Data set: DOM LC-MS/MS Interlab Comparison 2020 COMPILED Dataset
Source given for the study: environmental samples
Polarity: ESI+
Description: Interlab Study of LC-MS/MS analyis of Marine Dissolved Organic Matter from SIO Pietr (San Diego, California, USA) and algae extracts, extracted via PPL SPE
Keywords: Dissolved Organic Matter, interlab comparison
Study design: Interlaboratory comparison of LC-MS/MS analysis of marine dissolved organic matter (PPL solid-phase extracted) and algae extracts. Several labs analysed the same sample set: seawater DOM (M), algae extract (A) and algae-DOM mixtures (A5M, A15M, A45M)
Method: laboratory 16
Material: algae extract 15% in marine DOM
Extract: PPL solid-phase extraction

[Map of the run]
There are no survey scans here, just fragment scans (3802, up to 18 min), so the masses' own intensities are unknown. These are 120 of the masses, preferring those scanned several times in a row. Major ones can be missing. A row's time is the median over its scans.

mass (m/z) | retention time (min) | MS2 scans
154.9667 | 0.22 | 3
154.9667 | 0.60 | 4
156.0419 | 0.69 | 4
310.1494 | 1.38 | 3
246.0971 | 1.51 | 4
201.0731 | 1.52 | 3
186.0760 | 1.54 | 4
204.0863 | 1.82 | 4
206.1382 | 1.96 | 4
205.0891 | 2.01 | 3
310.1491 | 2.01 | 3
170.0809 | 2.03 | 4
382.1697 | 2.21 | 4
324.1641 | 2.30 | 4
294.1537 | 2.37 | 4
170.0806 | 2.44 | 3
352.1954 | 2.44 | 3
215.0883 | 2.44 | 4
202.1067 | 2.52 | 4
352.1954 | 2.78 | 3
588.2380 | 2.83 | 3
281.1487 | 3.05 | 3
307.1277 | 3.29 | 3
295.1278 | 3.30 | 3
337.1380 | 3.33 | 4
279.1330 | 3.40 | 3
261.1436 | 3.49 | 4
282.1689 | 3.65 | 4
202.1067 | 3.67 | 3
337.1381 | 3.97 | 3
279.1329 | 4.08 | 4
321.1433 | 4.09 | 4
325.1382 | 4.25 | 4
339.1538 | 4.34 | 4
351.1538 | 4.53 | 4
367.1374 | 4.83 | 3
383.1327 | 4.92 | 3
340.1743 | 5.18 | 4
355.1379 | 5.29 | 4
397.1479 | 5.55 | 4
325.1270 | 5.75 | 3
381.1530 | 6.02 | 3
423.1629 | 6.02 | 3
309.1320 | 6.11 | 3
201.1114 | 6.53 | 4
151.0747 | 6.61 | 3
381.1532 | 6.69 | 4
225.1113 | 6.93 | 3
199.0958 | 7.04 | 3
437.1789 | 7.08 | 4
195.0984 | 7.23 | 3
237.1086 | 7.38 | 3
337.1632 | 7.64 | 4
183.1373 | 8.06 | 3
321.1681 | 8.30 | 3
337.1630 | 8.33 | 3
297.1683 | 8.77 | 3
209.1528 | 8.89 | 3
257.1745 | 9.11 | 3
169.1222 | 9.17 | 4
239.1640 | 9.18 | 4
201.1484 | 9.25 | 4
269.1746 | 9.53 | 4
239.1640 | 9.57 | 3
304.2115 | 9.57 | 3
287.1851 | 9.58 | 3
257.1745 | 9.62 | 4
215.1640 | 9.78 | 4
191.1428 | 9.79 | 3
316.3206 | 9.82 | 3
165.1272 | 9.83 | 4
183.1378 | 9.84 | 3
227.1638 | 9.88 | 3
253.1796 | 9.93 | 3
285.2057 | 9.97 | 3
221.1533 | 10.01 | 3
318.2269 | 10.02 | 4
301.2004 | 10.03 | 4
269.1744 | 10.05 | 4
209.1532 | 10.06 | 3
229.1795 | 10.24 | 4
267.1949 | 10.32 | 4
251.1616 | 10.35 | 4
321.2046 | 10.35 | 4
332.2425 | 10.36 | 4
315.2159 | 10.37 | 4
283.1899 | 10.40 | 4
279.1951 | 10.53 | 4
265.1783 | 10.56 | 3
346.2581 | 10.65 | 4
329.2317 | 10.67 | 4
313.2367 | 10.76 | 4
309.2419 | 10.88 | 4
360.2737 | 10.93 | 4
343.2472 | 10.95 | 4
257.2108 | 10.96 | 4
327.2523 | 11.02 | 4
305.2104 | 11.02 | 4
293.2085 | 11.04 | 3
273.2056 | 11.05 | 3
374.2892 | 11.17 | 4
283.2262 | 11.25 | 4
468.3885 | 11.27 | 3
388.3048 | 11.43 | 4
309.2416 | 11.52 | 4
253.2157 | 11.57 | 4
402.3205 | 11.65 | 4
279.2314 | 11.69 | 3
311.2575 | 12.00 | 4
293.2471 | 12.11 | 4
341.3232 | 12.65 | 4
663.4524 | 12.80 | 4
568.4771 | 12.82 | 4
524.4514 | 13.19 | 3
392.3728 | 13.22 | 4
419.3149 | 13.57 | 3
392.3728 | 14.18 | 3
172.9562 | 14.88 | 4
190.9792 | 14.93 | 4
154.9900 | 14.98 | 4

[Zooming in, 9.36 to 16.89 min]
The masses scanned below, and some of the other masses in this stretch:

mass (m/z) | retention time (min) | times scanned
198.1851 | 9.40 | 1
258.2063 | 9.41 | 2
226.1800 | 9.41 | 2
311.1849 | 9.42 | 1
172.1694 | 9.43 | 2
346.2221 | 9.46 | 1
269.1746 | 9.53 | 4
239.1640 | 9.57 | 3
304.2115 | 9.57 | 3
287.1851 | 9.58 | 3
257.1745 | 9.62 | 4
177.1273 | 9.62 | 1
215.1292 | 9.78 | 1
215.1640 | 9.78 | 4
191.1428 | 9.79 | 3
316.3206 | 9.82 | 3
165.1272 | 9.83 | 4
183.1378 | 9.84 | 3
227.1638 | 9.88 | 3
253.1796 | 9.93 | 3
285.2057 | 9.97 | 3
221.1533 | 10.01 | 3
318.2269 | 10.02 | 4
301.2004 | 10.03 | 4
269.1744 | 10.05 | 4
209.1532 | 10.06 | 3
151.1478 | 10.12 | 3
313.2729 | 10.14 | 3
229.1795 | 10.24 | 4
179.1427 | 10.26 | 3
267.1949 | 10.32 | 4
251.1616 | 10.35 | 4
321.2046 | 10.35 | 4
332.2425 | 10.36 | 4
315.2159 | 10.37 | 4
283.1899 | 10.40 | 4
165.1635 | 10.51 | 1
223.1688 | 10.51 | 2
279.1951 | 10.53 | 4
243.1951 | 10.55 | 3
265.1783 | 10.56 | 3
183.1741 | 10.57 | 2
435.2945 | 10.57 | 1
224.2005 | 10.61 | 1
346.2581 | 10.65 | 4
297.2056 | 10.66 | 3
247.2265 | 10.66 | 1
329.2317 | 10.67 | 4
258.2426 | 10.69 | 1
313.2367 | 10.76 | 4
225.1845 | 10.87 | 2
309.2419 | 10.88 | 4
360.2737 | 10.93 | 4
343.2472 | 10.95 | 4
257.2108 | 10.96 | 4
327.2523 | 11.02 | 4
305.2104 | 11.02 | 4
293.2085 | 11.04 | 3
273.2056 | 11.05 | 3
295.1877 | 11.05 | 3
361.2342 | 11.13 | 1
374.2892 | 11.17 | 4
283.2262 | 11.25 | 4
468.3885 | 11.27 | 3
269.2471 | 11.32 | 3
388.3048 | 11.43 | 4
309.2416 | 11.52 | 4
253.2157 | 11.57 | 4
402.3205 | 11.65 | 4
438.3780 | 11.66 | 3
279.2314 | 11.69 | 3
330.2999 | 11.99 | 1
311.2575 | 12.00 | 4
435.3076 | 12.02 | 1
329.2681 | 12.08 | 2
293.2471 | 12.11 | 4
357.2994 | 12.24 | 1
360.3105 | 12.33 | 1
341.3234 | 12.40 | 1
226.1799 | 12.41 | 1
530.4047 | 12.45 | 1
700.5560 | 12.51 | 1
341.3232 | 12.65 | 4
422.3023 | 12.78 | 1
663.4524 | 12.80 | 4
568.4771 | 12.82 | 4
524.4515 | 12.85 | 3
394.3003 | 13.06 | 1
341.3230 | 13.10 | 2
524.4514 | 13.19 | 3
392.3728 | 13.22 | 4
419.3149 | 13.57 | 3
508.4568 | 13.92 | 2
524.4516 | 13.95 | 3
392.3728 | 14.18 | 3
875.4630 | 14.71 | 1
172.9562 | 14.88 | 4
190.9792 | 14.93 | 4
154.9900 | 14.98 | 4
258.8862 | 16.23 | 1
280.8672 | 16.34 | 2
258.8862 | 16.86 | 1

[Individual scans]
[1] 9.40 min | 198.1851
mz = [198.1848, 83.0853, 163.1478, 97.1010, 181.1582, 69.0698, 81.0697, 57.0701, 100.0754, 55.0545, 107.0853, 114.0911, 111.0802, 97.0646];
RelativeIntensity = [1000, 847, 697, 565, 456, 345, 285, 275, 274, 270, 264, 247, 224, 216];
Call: The ion is C12H24NO+. Estimated probability 1.00. Class: Fatty Acyls.
Peak assignments:
- 55.0545 = C4H7+
- 57.0701 = C4H9+
- 69.0698 = C5H9+
- 81.0697 = C6H9+
- 83.0853 = C6H11+
- 97.0646 = C6H9O+
- 97.1010 = C7H13+
- 100.0754 = C5H10NO+ (C7H14 lost)
- 107.0853 = C8H11+
- 111.0802 = C7H11O+ (C5H13N lost)
- 114.0911 = C6H12NO+ (C6H12 lost)
- 163.1478 = C12H19+ (H2O + NH3 lost)
- 181.1582 = C12H21O+ (NH3 lost)
- 198.1848 = precursor

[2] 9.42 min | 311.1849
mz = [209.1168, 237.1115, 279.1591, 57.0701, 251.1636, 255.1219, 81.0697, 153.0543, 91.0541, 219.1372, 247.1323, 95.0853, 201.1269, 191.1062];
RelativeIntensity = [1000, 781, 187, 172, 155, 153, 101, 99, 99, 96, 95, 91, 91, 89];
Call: The ion is C17H27O5+. Estimated probability 0.99.
Peak assignments:
- 57.0701 = C4H9+
- 81.0697 = C6H9+
- 91.0541 = C7H7+
- 95.0853 = C7H11+
- 153.0543 = C8H9O3+
- 191.1062 = C12H15O2+
- 201.1269 = C14H17O+
- 209.1168 = C12H17O3+
- 219.1372 = C14H19O2+ (C3H8O3 lost)
- 237.1115 = C13H17O4+ (C4H10O lost)
- 247.1323 = C15H19O3+
- 251.1636 = C15H23O3+ (C2H4O2 lost)
- 255.1219 = C13H19O5+ (C4H8 lost)
- 279.1591 = C16H23O4+ (CH4O lost)

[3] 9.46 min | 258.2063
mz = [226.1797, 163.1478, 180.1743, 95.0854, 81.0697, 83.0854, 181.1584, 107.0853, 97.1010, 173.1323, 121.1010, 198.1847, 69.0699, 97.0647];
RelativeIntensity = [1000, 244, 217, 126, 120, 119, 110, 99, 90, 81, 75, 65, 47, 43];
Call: Likely formula C14H27NO3 ([M+H]+, ion C14H28NO3+). Estimated probability 0.99. Class: Fatty Acyls.
Peak assignments:
- 69.0699 = C5H9+
- 81.0697 = C6H9+
- 83.0854 = C6H11+
- 95.0854 = C7H11+
- 97.0647 = C6H9O+
- 97.1010 = C7H13+
- 107.0853 = C8H11+
- 121.1010 = C9H13+
- 163.1478 = C12H19+
- 173.1323 = C13H17+
- 180.1743 = C12H22N+ (C2H6O3 lost)
- 181.1584 = C12H21O+ (C2H7NO2 lost)
- 198.1847 = C12H24NO+ (C2H4O2 lost)
- 226.1797 = C13H24NO2+ (CH4O lost)
Possible structures for C14H27NO3 [M+H]+ (probability):
- 9% COC(=O)CCCCCCCCCCCC(N)=O (in silico)
- 3% 14-amino-14-oxotetradecanoic acid, NC(=O)CCCCCCCCCCCCC(=O)O (in silico)
- 88% something else

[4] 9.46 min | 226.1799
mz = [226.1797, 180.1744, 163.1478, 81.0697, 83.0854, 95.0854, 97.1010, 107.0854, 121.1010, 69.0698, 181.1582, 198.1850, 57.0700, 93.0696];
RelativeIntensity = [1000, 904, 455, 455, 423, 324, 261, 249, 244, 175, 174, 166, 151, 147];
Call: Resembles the [M+H-H2O]+ spectrum of FA 13:1;O2 (m/z 227.1642); the precursor differs by +HN -O. Ion formula C13H24NO2+. Likely change: O replaced by NH (such as acid to amide). The formula is firmer than the structure.
Peak assignments:
- 57.0700 = C4H9+
- 69.0698 = C5H9+
- 81.0697 = C6H9+
- 83.0854 = C6H11+
- 93.0696 = C7H9+
- 95.0854 = C7H11+
- 97.1010 = C7H13+
- 107.0854 = C8H11+
- 121.1010 = C9H13+
- 163.1478 = C12H19+ (CH5NO2 lost)
- 180.1744 = C12H22N+ (CH2O2 lost)
- 181.1582 = C12H21O+ (CH3NO lost)
- 226.1797 = precursor

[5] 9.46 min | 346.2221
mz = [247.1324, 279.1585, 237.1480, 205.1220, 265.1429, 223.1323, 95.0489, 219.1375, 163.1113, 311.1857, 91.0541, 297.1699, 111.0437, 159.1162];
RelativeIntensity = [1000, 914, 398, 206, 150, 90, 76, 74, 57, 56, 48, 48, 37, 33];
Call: Likely formula C17H28O6 ([M+NH4]+, ion C17H32NO6+). Estimated probability 0.99.
Peak assignments:
- 91.0541 = C7H7+
- 95.0489 = C6H7O+
- 163.1113 = C11H15O+
- 219.1375 = C14H19O2+
- 237.1480 = C14H21O3+
- 247.1324 = C15H19O3+
- 265.1429 = C15H21O4+
- 279.1585 = C16H23O4+
- 297.1699 = C16H25O5+
- 311.1857 = C17H27O5+ (H2O + NH3 lost)

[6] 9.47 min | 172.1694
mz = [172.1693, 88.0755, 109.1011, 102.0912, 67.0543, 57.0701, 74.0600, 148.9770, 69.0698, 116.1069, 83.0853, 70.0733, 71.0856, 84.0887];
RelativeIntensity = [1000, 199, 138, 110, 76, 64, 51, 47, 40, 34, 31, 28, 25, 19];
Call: Likely formula C10H21NO ([M+H]+, ion C10H22NO+). Estimated probability 0.97.
Peak assignments:
- 57.0701 = C4H9+
- 67.0543 = C5H7+
- 69.0698 = C5H9+
- 71.0856 = C5H11+
- 74.0600 = C3H8NO+ (C7H14 lost)
- 83.0853 = C6H11+ (C4H11NO lost)
- 88.0755 = C4H10NO+ (C6H12 lost)
- 102.0912 = C5H12NO+ (C5H10 lost)
- 109.1011 = C8H13+
- 116.1069 = C6H14NO+ (C4H8 lost)
- 172.1693 = precursor
Possible structures for C10H21NO [M+H]+ (probability):
- 44% Decanamide, CCCCCCCCCC(N)=O
- 56% something else

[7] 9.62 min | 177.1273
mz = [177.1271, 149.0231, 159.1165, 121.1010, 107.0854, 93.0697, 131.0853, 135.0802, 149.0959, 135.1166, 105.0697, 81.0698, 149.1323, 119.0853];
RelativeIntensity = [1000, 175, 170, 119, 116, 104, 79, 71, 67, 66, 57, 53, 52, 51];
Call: The ion is C12H17O+. Estimated probability 1.00.
Peak assignments:
- 81.0698 = C6H9+ (C6H8O lost)
- 93.0697 = C7H9+ (C5H8O lost)
- 105.0697 = C8H9+ (C4H8O lost)
- 107.0854 = C8H11+ (C4H6O lost)
- 119.0853 = C9H11+ (C3H6O lost)
- 121.1010 = C9H13+ (C3H4O lost)
- 131.0853 = C10H11+ (C2H6O lost)
- 135.0802 = C9H11O+ (C3H6 lost)
- 135.1166 = C10H15+ (C2H2O lost)
- 149.0959 = C10H13O+ (C2H4 lost)
- 149.1323 = C11H17+ (CO lost)
- 159.1165 = C12H15+ (H2O lost)
- 177.1271 = precursor

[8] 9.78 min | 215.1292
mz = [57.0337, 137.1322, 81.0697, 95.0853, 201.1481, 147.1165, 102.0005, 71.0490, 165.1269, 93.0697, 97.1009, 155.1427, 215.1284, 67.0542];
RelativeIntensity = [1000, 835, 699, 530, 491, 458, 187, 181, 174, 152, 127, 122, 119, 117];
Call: Likely Octhilinone, CCCCCCCCn1sccc1=O (C11H19NOS, [M+H]+). What was isolated is the M+1 isotope of that ion. Estimated probability 0.82.

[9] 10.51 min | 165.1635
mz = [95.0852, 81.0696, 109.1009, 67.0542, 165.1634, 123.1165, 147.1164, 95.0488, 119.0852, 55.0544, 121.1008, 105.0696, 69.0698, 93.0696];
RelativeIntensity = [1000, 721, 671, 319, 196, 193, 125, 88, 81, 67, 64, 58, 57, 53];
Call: The ion is C12H21+. Estimated probability 1.00.
Peak assignments:
- 55.0544 = C4H7+
- 67.0542 = C5H7+ (C7H14 lost)
- 69.0698 = C5H9+ (C7H12 lost)
- 81.0696 = C6H9+ (C6H12 lost)
- 93.0696 = C7H9+ (C5H12 lost)
- 95.0852 = C7H11+ (C5H10 lost)
- 109.1009 = C8H13+ (C4H8 lost)
- 121.1008 = C9H13+ (C3H8 lost)
- 123.1165 = C9H15+ (C3H6 lost)
- 165.1634 = precursor
Possible structures for C12H22O [M+H-H2O]+ (probability):
- 6% Geosmin, CC1CCCC2(C)CCCCC12O
- 6% dodeca-3,5-dien-2-ol, CCCCCCC=CC=CC(C)O
- 3% CCC=CC=CC(O)CCCCC (in silico)
- 85% something else

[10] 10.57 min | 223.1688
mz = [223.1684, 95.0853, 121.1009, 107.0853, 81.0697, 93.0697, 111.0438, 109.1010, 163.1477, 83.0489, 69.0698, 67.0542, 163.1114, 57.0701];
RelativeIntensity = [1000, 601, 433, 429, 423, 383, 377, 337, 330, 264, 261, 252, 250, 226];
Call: Level 3: related to the [M+H]+ ion of b-Caryophyllene oxide, C=C1CCC2OC2(C)CCC2C1CC2(C)C, with +O -CH2 (+1.9793 Da). Ion C14H23O2+, neutral C14H22O2. The scaffold is a hypothesis.
Peak assignments:
- 57.0701 = C4H9+
- 67.0542 = C5H7+
- 69.0698 = C5H9+
- 81.0697 = C6H9+
- 83.0489 = C5H7O+
- 93.0697 = C7H9+
- 95.0853 = C7H11+
- 107.0853 = C8H11+
- 109.1010 = C8H13+
- 111.0438 = C6H7O2+
- 121.1009 = C9H13+
- 163.1114 = C11H15O+ (C3H8O lost)
- 163.1477 = C12H19+ (C2H4O2 lost)
- 223.1684 = precursor

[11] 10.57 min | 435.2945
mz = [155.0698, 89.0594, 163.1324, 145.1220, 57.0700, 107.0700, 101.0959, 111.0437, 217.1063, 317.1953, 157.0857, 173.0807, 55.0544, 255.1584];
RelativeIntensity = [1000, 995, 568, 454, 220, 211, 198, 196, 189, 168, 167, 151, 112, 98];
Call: [M+H]+, C22H42O8, O(CCOCCOCCCC)C(=O)CCCCC(=O)OCCOCCOCCCC, Bis[2-(2-butoxyethoxy)ethyl] hexandioate [level 2].
Peak assignments:
- 55.0544 = C4H7+
- 57.0700 = C4H9+ (piece *CCCC)
- 89.0594 = C4H9O2+
- 101.0959 = C6H13O+ (piece *CCOCCCC)
- 107.0700 = C4H11O3+
- 111.0437 = C6H7O2+
- 145.1220 = C8H17O2+ (piece *CCOCCOCCCC)
- 155.0698 = C8H11O3+
- 157.0857 = C8H13O3+
- 163.1324 = C8H19O3+ (piece *OCCOCCOCCCC)
- 173.0807 = C8H13O4+
- 217.1063 = C10H17O5+
- 317.1953 = C16H29O6+ (piece *CCOC(=O)CCCCC(=O)OCCOCCOCCCC)

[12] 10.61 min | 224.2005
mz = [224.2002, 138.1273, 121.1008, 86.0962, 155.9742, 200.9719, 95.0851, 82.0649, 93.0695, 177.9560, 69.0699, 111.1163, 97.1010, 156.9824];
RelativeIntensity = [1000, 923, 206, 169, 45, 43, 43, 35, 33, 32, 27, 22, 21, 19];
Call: Likely formula C14H25NO ([M+H]+, ion C14H26NO+). Estimated probability 0.86.
Peak assignments:
- 86.0962 = C5H12N+
- 95.0851 = C7H11+
- 121.1008 = C9H13+
- 138.1273 = C9H16N+ (C5H10O lost)
- 224.2002 = precursor

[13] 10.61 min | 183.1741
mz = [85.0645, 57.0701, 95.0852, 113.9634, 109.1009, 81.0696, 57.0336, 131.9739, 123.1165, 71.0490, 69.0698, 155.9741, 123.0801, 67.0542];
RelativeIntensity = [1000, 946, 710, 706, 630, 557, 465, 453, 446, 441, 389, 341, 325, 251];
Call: Likely formula C12H22O ([M+H]+, ion C12H23O+). Estimated probability 0.93.
Peak assignments:
- 57.0336 = C3H5O+
- 57.0701 = C4H9+
- 67.0542 = C5H7+
- 69.0698 = C5H9+
- 71.0490 = C4H7O+
- 81.0696 = C6H9+
- 85.0645 = C5H9O+ (C7H14 lost)
- 95.0852 = C7H11+ (C5H12O lost)
- 109.1009 = C8H13+ (C4H10O lost)
- 123.1165 = C9H15+ (C3H8O lost)

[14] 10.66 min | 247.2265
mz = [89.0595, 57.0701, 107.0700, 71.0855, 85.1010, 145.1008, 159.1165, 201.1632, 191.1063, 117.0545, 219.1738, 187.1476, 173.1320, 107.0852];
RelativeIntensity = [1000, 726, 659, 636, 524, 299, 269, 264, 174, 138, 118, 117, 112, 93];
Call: Likely formula C14H30O3 ([M+H]+, ion C14H31O3+). Estimated probability 0.97. Class: Organooxygen compounds.
Peak assignments:
- 57.0701 = C4H9+
- 71.0855 = C5H11+
- 85.1010 = C6H13+
- 107.0700 = C4H11O3+
- 107.0852 = C8H11+
Possible structures for C14H30O3 [M+H]+ (probability):
- 41% 2-(2-decoxyethoxy)ethanol, CCCCCCCCCCOCCOCCO
- 59% something else

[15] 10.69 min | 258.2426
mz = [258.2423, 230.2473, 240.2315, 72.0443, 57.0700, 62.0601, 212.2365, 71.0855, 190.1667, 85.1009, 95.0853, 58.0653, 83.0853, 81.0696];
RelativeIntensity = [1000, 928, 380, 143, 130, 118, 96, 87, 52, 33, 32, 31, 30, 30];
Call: Likely formula C15H31NO2 ([M+H]+, ion C15H32NO2+). Estimated probability 0.91.
Peak assignments:
- 57.0700 = C4H9+
- 62.0601 = C2H8NO+
- 71.0855 = C5H11+
- 72.0443 = C3H6NO+
- 212.2365 = C14H30N+ (CH2O2 lost)
- 230.2473 = C14H32NO+ (CO lost)
- 240.2315 = C15H30NO+ (H2O lost)
- 258.2423 = precursor
Possible structures for C15H31NO2 [M+H]+ (probability):
- 20% CCCCCCCCCCCCN(C=O)CCO (in silico)
- 80% something else

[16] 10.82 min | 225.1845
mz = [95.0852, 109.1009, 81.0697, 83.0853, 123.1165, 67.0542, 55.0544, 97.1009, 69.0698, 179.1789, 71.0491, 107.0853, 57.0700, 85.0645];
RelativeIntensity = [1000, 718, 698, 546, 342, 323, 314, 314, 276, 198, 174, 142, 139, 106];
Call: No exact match. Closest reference: FA 18:2;O ([M+H-H2O]+ 279.2319), shifted by -54.0470 (-C4H6). Ion formula C14H25O2+. The scaffold is a hypothesis.
Peak assignments:
- 55.0544 = C4H7+
- 57.0700 = C4H9+
- 67.0542 = C5H7+
- 69.0698 = C5H9+
- 71.0491 = C4H7O+
- 81.0697 = C6H9+
- 83.0853 = C6H11+
- 85.0645 = C5H9O+
- 95.0852 = C7H11+
- 97.1009 = C7H13+
- 107.0853 = C8H11+
- 109.1009 = C8H13+
- 123.1165 = C9H15+

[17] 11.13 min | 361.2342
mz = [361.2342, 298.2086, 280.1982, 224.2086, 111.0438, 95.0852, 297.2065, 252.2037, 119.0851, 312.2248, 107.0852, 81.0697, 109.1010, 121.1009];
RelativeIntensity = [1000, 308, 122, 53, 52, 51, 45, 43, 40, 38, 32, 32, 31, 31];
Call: The ion is C20H34NaO4+. Another ion of the same compound would help confirm this.

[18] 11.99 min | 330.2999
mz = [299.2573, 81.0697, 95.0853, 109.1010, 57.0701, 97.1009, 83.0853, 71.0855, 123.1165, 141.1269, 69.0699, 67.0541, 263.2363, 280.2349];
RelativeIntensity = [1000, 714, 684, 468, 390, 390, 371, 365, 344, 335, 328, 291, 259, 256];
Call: Likely formula C19H36O3 ([M+NH4]+, ion C19H40NO3+). Estimated probability 0.87.
Peak assignments:
- 57.0701 = C4H9+
- 67.0541 = C5H7+
- 69.0699 = C5H9+
- 71.0855 = C5H11+
- 81.0697 = C6H9+
- 83.0853 = C6H11+
- 95.0853 = C7H11+
- 97.1009 = C7H13+
- 109.1010 = C8H13+
- 123.1165 = C9H15+
- 141.1269 = C9H17O+
- 263.2363 = C18H31O+
- 299.2573 = C18H35O3+ (CH5N lost)

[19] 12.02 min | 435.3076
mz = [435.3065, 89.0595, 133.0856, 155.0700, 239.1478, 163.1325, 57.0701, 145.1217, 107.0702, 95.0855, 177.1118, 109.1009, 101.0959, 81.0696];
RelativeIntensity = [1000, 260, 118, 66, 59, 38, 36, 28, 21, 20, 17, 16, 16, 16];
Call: Likely formula C24H44O5 ([M+Na]+, ion C24H44NaO5+). Another ion of the same compound would help confirm this. Estimated probability 0.86.
Peak assignments:
- 57.0701 = C4H9+
- 81.0696 = C6H9+
- 95.0855 = C7H11+
- 101.0959 = C6H13O+
- 107.0702 = C4H11O3+
- 109.1009 = C8H13+
- 145.1217 = C8H17O2+
- 155.0700 = C8H11O3+
- 163.1325 = C8H19O3+
- 435.3065 = precursor

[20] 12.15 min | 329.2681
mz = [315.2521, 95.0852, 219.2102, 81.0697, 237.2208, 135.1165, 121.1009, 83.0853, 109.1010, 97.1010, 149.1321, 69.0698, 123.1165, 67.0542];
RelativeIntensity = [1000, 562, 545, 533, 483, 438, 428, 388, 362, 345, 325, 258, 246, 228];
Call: Likely formula C19H36O4 ([M+H]+, ion C19H37O4+). Estimated probability 0.99.
Peak assignments:
- 67.0542 = C5H7+
- 69.0698 = C5H9+
- 81.0697 = C6H9+
- 83.0853 = C6H11+
- 95.0852 = C7H11+
- 97.1010 = C7H13+
- 109.1010 = C8H13+
- 121.1009 = C9H13+
- 123.1165 = C9H15+
- 135.1165 = C10H15+
- 149.1321 = C11H17+
- 219.2102 = C16H27+
- 237.2208 = C16H29O+ (C3H8O3 lost)
- 315.2521 = C18H35O4+ (CH2 lost)

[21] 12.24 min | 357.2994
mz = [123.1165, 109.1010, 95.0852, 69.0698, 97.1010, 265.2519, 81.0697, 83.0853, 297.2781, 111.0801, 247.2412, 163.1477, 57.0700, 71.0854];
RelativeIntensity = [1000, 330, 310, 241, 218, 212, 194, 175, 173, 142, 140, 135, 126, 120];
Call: Likely formula C21H40O4 ([M+H]+, ion C21H41O4+). Estimated probability 0.98.
Peak assignments:
- 57.0700 = C4H9+
- 69.0698 = C5H9+
- 71.0854 = C5H11+
- 81.0697 = C6H9+
- 83.0853 = C6H11+
- 95.0852 = C7H11+
- 97.1010 = C7H13+
- 109.1010 = C8H13+
- 111.0801 = C7H11O+
- 123.1165 = C9H15+
- 163.1477 = C12H19+
- 247.2412 = C18H31+
- 265.2519 = C18H33O+ (C3H8O3 lost)
- 297.2781 = C19H37O2+ (C2H4O2 lost)

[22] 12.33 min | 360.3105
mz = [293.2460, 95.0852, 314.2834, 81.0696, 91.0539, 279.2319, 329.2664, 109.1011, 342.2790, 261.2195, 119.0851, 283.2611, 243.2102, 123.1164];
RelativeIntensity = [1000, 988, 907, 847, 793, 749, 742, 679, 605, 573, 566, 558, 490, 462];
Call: The ion is C20H42NO4+. Estimated probability 0.94.
Peak assignments:
- 81.0696 = C6H9+
- 91.0539 = C7H7+
- 95.0852 = C7H11+
- 109.1011 = C8H13+
- 119.0851 = C9H11+
- 123.1164 = C9H15+
- 243.2102 = C18H27+
- 261.2195 = C18H29O+
- 279.2319 = C18H31O2+
- 283.2611 = C18H35O2+ (C2H7NO2 lost)
- 293.2460 = C19H33O2+
- 329.2664 = C19H37O4+ (CH5N lost)

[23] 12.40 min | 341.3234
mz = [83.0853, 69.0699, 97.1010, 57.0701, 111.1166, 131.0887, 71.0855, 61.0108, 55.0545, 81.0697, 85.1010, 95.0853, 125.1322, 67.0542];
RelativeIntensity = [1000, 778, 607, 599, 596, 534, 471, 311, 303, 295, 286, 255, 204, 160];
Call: Ion formula probably C22H45S+. Estimated probability 0.63.
Peak assignments:
- 55.0545 = C4H7+
- 57.0701 = C4H9+
- 61.0108 = C2H5S+
- 67.0542 = C5H7+
- 69.0699 = C5H9+
- 71.0855 = C5H11+
- 81.0697 = C6H9+
- 83.0853 = C6H11+
- 85.1010 = C6H13+
- 95.0853 = C7H11+
- 97.1010 = C7H13+
- 111.1166 = C8H15+
- 125.1322 = C9H17+
- 131.0887 = C7H15S+
Possible structures (probability):
- 11% 1-ethylsulfanyl-3,7,11,15-tetramethylhexadec-2-ene, CCSCC=C(C)CCCC(C)CCCC(C)CCCC(C)C as [M+H]+
- 7% CC(=CC[S+](C)C)CCCC(C)CCCC(C)CCCC(C)C as [M]+
- 82% something else

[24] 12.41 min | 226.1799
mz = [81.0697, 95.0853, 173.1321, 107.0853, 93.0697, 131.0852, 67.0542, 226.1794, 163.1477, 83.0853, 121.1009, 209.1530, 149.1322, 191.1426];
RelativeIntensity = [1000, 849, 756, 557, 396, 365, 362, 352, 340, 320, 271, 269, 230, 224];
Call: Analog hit: Brassylic acid | O=C(O)CCCCCCCCCCCC(=O)O | [M+H-H2O]+ | delta -0.9840 | +HN -O. That gives C13H24NO2+. Likely change: O replaced by NH (such as acid to amide). Treat the relationship as a lead only.
Peak assignments:
- 81.0697 = C6H9+
- 83.0853 = C6H11+
- 93.0697 = C7H9+
- 95.0853 = C7H11+
- 107.0853 = C8H11+
- 121.1009 = C9H13+
- 131.0852 = C10H11+
- 149.1322 = C11H17+ (C2H7NO2 lost)
- 163.1477 = C12H19+ (CH5NO2 lost)
- 173.1321 = C13H17+ (2 H2O + NH3 lost)
- 191.1426 = C13H19O+ (H2O + NH3 lost)
- 209.1530 = C13H21O2+ (NH3 lost)
- 226.1794 = precursor

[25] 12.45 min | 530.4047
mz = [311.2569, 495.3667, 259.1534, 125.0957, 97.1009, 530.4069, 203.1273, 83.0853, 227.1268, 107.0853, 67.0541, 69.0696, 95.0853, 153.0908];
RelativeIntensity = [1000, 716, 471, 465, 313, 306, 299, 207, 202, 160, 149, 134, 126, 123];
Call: Likely formula C29H52O7 ([M+NH4]+, ion C29H56NO7+). Estimated probability 0.99. Class: Glycerolipids.
Peak assignments:
- 67.0541 = C5H7+
- 69.0696 = C5H9+
- 83.0853 = C6H11+
- 95.0853 = C7H11+
- 97.1009 = C7H13+
- 107.0853 = C8H11+
- 125.0957 = C8H13O+
- 153.0908 = C9H13O2+
- 203.1273 = C10H19O4+
- 227.1268 = C12H19O4+
- 259.1534 = C13H23O5+
- 311.2569 = C19H35O3+
- 495.3667 = C29H51O6+ (H2O + NH3 lost)
- 530.4069 = precursor

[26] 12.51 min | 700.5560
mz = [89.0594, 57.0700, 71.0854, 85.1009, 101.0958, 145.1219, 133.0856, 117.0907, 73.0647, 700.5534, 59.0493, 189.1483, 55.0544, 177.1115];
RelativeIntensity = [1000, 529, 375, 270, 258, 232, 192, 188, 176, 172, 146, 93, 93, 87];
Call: Likely formula C36H74O11 ([M+NH4]+, ion C36H78NO11+). Estimated probability 0.94. Class: Organooxygen compounds.
Peak assignments:
- 55.0544 = C4H7+
- 57.0700 = C4H9+
- 59.0493 = C3H7O+
- 71.0854 = C5H11+
- 73.0647 = C4H9O+
- 85.1009 = C6H13+
- 89.0594 = C4H9O2+
- 101.0958 = C6H13O+
- 117.0907 = C6H13O2+
- 133.0856 = C6H13O3+
- 145.1219 = C8H17O2+
- 177.1115 = C8H17O4+
- 189.1483 = C10H21O3+
- 700.5534 = precursor

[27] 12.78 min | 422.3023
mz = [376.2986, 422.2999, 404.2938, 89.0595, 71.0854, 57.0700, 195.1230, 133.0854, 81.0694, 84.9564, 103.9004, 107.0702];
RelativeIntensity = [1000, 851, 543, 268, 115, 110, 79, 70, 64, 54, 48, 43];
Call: The ion is C23H45KNO3+. Another ion of the same compound would help confirm this.

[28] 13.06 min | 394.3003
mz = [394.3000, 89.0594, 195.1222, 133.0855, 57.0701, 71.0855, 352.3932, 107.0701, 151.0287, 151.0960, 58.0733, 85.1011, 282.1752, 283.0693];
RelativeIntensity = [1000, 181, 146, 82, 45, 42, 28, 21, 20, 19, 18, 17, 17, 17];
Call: Small ions: 133.0855 C6H13O3+, 107.0701 C4H11O3+, 89.0594 C4H9O2+, 85.1011 C6H13+, 71.0855 C5H11+, 57.0701 C4H9+. No formula scored well. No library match.

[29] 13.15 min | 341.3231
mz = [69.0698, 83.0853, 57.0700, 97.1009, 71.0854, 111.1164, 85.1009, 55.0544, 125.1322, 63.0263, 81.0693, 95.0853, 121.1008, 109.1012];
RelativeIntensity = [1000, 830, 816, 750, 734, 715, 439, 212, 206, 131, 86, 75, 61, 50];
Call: Ion formula probably C22H45S+. Estimated probability 0.63.
Peak assignments:
- 55.0544 = C4H7+
- 57.0700 = C4H9+
- 63.0263 = C2H7S+
- 69.0698 = C5H9+
- 71.0854 = C5H11+
- 81.0693 = C6H9+
- 83.0853 = C6H11+
- 85.1009 = C6H13+
- 95.0853 = C7H11+
- 97.1009 = C7H13+
- 109.1012 = C8H13+
- 111.1164 = C8H15+
- 125.1322 = C9H17+
Possible structures (probability):
- 11% 1-ethylsulfanyl-3,7,11,15-tetramethylhexadec-2-ene, CCSCC=C(C)CCCC(C)CCCC(C)CCCC(C)C as [M+H]+
- 7% CC(=CC[S+](C)C)CCCC(C)CCCC(C)CCCC(C)C as [M]+
- 82% something else

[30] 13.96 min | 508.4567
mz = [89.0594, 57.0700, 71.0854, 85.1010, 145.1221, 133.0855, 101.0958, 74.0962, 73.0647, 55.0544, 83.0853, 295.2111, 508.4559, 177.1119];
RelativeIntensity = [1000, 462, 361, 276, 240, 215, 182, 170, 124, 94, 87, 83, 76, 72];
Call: Likely formula C28H58O6 ([M+NH4]+, ion C28H62NO6+). Estimated probability 0.90. Class: Organooxygen compounds.
Peak assignments:
- 55.0544 = C4H7+
- 57.0700 = C4H9+
- 71.0854 = C5H11+
- 73.0647 = C4H9O+
- 83.0853 = C6H11+
- 85.1010 = C6H13+
- 101.0958 = C6H13O+
- 145.1221 = C8H17O2+
- 295.2111 = C14H31O6+
- 508.4559 = precursor

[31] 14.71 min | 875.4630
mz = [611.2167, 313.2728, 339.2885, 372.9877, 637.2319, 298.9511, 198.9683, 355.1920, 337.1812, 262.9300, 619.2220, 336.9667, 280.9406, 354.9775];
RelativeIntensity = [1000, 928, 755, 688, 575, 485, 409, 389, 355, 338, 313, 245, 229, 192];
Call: No formula scored well. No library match.

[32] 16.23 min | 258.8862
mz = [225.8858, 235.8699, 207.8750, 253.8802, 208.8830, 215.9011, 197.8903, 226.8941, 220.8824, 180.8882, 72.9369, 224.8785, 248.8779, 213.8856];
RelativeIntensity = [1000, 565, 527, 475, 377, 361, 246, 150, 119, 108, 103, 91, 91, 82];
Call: Likely inorganic or metal-containing ion. Estimated probability 0.80.

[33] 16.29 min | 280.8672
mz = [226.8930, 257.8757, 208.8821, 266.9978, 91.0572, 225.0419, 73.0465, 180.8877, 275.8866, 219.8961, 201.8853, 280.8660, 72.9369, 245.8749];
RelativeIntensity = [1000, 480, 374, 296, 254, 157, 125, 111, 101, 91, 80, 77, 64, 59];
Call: Likely inorganic or metal-containing ion. Estimated probability 0.80.

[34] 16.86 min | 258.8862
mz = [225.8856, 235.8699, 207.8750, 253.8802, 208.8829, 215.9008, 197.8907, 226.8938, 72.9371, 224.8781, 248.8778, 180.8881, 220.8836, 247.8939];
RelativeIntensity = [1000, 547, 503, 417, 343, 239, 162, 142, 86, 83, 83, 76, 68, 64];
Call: Likely inorganic or metal-containing ion. Estimated probability 0.80.

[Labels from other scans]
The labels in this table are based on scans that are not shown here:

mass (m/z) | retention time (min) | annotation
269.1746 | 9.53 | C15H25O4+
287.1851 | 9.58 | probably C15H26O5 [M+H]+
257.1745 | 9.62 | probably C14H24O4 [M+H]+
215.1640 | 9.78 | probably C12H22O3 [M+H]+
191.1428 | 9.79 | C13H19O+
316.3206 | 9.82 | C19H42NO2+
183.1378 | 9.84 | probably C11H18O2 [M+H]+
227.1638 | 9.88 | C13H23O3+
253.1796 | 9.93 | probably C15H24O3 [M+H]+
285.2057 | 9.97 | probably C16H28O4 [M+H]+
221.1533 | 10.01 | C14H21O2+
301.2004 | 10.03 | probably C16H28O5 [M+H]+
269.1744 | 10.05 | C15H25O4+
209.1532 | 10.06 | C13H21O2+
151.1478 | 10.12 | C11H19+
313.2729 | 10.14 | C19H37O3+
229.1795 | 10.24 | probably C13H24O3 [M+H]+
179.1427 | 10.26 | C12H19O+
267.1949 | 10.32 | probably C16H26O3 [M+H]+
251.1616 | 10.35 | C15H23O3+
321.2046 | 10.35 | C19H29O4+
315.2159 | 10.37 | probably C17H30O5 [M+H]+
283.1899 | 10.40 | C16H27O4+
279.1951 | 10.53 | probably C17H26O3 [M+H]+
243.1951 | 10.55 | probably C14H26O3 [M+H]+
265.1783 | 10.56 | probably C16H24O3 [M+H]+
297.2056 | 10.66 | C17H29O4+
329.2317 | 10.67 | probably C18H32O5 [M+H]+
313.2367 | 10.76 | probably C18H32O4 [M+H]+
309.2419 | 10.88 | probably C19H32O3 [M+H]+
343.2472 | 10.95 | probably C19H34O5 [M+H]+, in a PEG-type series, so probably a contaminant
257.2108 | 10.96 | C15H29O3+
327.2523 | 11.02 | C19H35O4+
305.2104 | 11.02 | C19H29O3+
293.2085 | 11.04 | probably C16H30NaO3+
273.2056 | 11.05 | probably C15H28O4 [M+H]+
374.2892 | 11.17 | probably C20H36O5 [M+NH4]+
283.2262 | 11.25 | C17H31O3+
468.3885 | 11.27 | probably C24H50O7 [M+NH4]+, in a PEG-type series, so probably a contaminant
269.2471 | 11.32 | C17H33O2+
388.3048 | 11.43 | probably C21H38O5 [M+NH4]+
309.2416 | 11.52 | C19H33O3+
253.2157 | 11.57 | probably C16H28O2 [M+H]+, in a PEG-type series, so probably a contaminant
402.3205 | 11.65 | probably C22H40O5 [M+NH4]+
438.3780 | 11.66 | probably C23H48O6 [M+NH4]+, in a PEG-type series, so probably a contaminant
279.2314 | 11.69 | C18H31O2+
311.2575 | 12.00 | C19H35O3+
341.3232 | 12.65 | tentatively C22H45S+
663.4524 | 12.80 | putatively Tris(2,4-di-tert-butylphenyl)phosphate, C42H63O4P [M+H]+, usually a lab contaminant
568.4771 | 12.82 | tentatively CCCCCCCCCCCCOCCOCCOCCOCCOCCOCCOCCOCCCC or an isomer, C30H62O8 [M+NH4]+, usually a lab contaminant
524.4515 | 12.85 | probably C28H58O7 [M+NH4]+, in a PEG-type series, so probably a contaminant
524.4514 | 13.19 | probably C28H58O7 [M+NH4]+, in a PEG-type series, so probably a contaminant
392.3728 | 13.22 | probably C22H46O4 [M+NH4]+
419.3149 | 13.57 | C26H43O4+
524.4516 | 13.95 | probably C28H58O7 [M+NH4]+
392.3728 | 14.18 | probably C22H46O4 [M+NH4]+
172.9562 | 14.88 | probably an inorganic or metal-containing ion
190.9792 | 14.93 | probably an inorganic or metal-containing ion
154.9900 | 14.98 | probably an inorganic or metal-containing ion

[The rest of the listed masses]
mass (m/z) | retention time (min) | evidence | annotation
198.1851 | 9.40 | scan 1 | C12H24NO+
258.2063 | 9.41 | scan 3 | probably C14H27NO3 [M+H]+
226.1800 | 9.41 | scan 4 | C13H24NO2+
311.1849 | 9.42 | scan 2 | C17H27O5+
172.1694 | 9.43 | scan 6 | probably C10H21NO [M+H]+
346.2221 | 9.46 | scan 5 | probably C17H28O6 [M+NH4]+
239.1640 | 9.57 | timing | probably [M+H-H2O]+ of the molecule that gives 257.1745 (C14H24O4)
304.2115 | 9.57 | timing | probably [M+NH4]+ of the molecule that gives 287.1851 (C15H26O5)
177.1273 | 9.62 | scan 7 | C12H17O+
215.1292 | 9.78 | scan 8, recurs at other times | perhaps an isotope peak of C11H20NOS+ (perhaps background, or a peak's tail)
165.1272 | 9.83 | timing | probably [M+H-H2O]+ of the molecule that gives 183.1378 (C11H18O2)
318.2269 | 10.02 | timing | probably [M+NH4]+ of the molecule that gives 301.2004 (C16H28O5)
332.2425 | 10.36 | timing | probably [M+NH4]+ of the molecule that gives 315.2159 (C17H30O5)
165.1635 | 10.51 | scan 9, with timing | probably [M+H-H2O]+ of the molecule that gives 183.1741 (C12H22O)
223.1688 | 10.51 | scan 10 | probably C14H22O2 [M+H]+
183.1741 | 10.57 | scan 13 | probably C12H22O [M+H]+
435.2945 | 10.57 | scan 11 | putatively Bis[2-(2-butoxyethoxy)ethyl] hexandioate, C22H42O8 [M+H]+, usually a lab contaminant
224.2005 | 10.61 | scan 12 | probably C14H25NO [M+H]+
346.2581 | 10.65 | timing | probably [M+NH4]+ of the molecule that gives 329.2317 (C18H32O5)
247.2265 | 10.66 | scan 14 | probably C14H30O3 [M+H]+
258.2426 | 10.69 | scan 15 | probably C15H31NO2 [M+H]+
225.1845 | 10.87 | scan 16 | C14H25O2+
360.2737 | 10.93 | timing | probably [M+NH4]+ of the molecule that gives 343.2472 (C19H34O5), in a PEG-type series, so probably a contaminant
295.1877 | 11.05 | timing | probably [M+Na]+ of the molecule that gives 273.2056 (C15H28O4)
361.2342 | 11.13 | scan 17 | probably C20H34NaO4+
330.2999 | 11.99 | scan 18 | probably C19H36O3 [M+NH4]+
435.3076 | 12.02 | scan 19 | probably C24H44O5 [M+Na]+
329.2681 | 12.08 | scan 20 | probably C19H36O4 [M+H]+
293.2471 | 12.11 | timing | probably [M+H-2H2O]+ of the molecule that gives 329.2681 (C19H36O4)
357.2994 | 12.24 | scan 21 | probably C21H40O4 [M+H]+
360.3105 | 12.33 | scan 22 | C20H42NO4+
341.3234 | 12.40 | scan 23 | tentatively C22H45S+
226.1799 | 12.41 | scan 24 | C13H24NO2+
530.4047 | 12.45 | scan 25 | probably C29H52O7 [M+NH4]+
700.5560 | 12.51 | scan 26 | probably C36H74O11 [M+NH4]+, in a PEG-type series, so probably a contaminant
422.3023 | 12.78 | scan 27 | probably C23H45KNO3+
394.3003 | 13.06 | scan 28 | not assigned
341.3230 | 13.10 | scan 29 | tentatively C22H45S+
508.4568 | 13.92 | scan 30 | probably C28H58O6 [M+NH4]+, in a PEG-type series, so probably a contaminant
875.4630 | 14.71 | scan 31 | not assigned
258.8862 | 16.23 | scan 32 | probably an inorganic or metal-containing ion
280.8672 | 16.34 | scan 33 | probably an inorganic or metal-containing ion
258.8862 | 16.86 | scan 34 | probably an inorganic or metal-containing ion

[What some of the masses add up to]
- At 9.58 min, 2 masses probably come from one molecule, C15H26O5: 287.1851 [M+H]+ and 304.2115 [M+NH4]+.
- At 9.62 min, 2 masses probably come from one molecule, C14H24O4: 257.1745 [M+H]+ and 239.1640 [M+H-H2O]+.
- At 9.84 min, 2 masses probably come from one molecule, C11H18O2: 183.1378 [M+H]+ and 165.1272 [M+H-H2O]+.
- At 10.03 min, 2 masses probably come from one molecule, C16H28O5: 301.2004 [M+H]+ and 318.2269 [M+NH4]+.
- At 10.37 min, 2 masses probably come from one molecule, C17H30O5: 315.2159 [M+H]+ and 332.2425 [M+NH4]+.
- At 10.57 min, 2 masses probably come from one molecule, C12H22O: 183.1741 [M+H]+ and 165.1635 [M+H-H2O]+.
- At 10.67 min, 2 masses probably come from one molecule, C18H32O5: 329.2317 [M+H]+ and 346.2581 [M+NH4]+.
- At 10.95 min, 2 masses probably come from one molecule, C19H34O5, in a PEG-type series, so probably a contaminant: 343.2472 [M+H]+ and 360.2737 [M+NH4]+.
- At 11.05 min, 2 masses probably come from one molecule, C15H28O4: 273.2056 [M+H]+ and 295.1877 [M+Na]+.
- At 12.08 min, 2 masses probably come from one molecule, C19H36O4: 329.2681 [M+H]+ and 293.2471 [M+H-2H2O]+.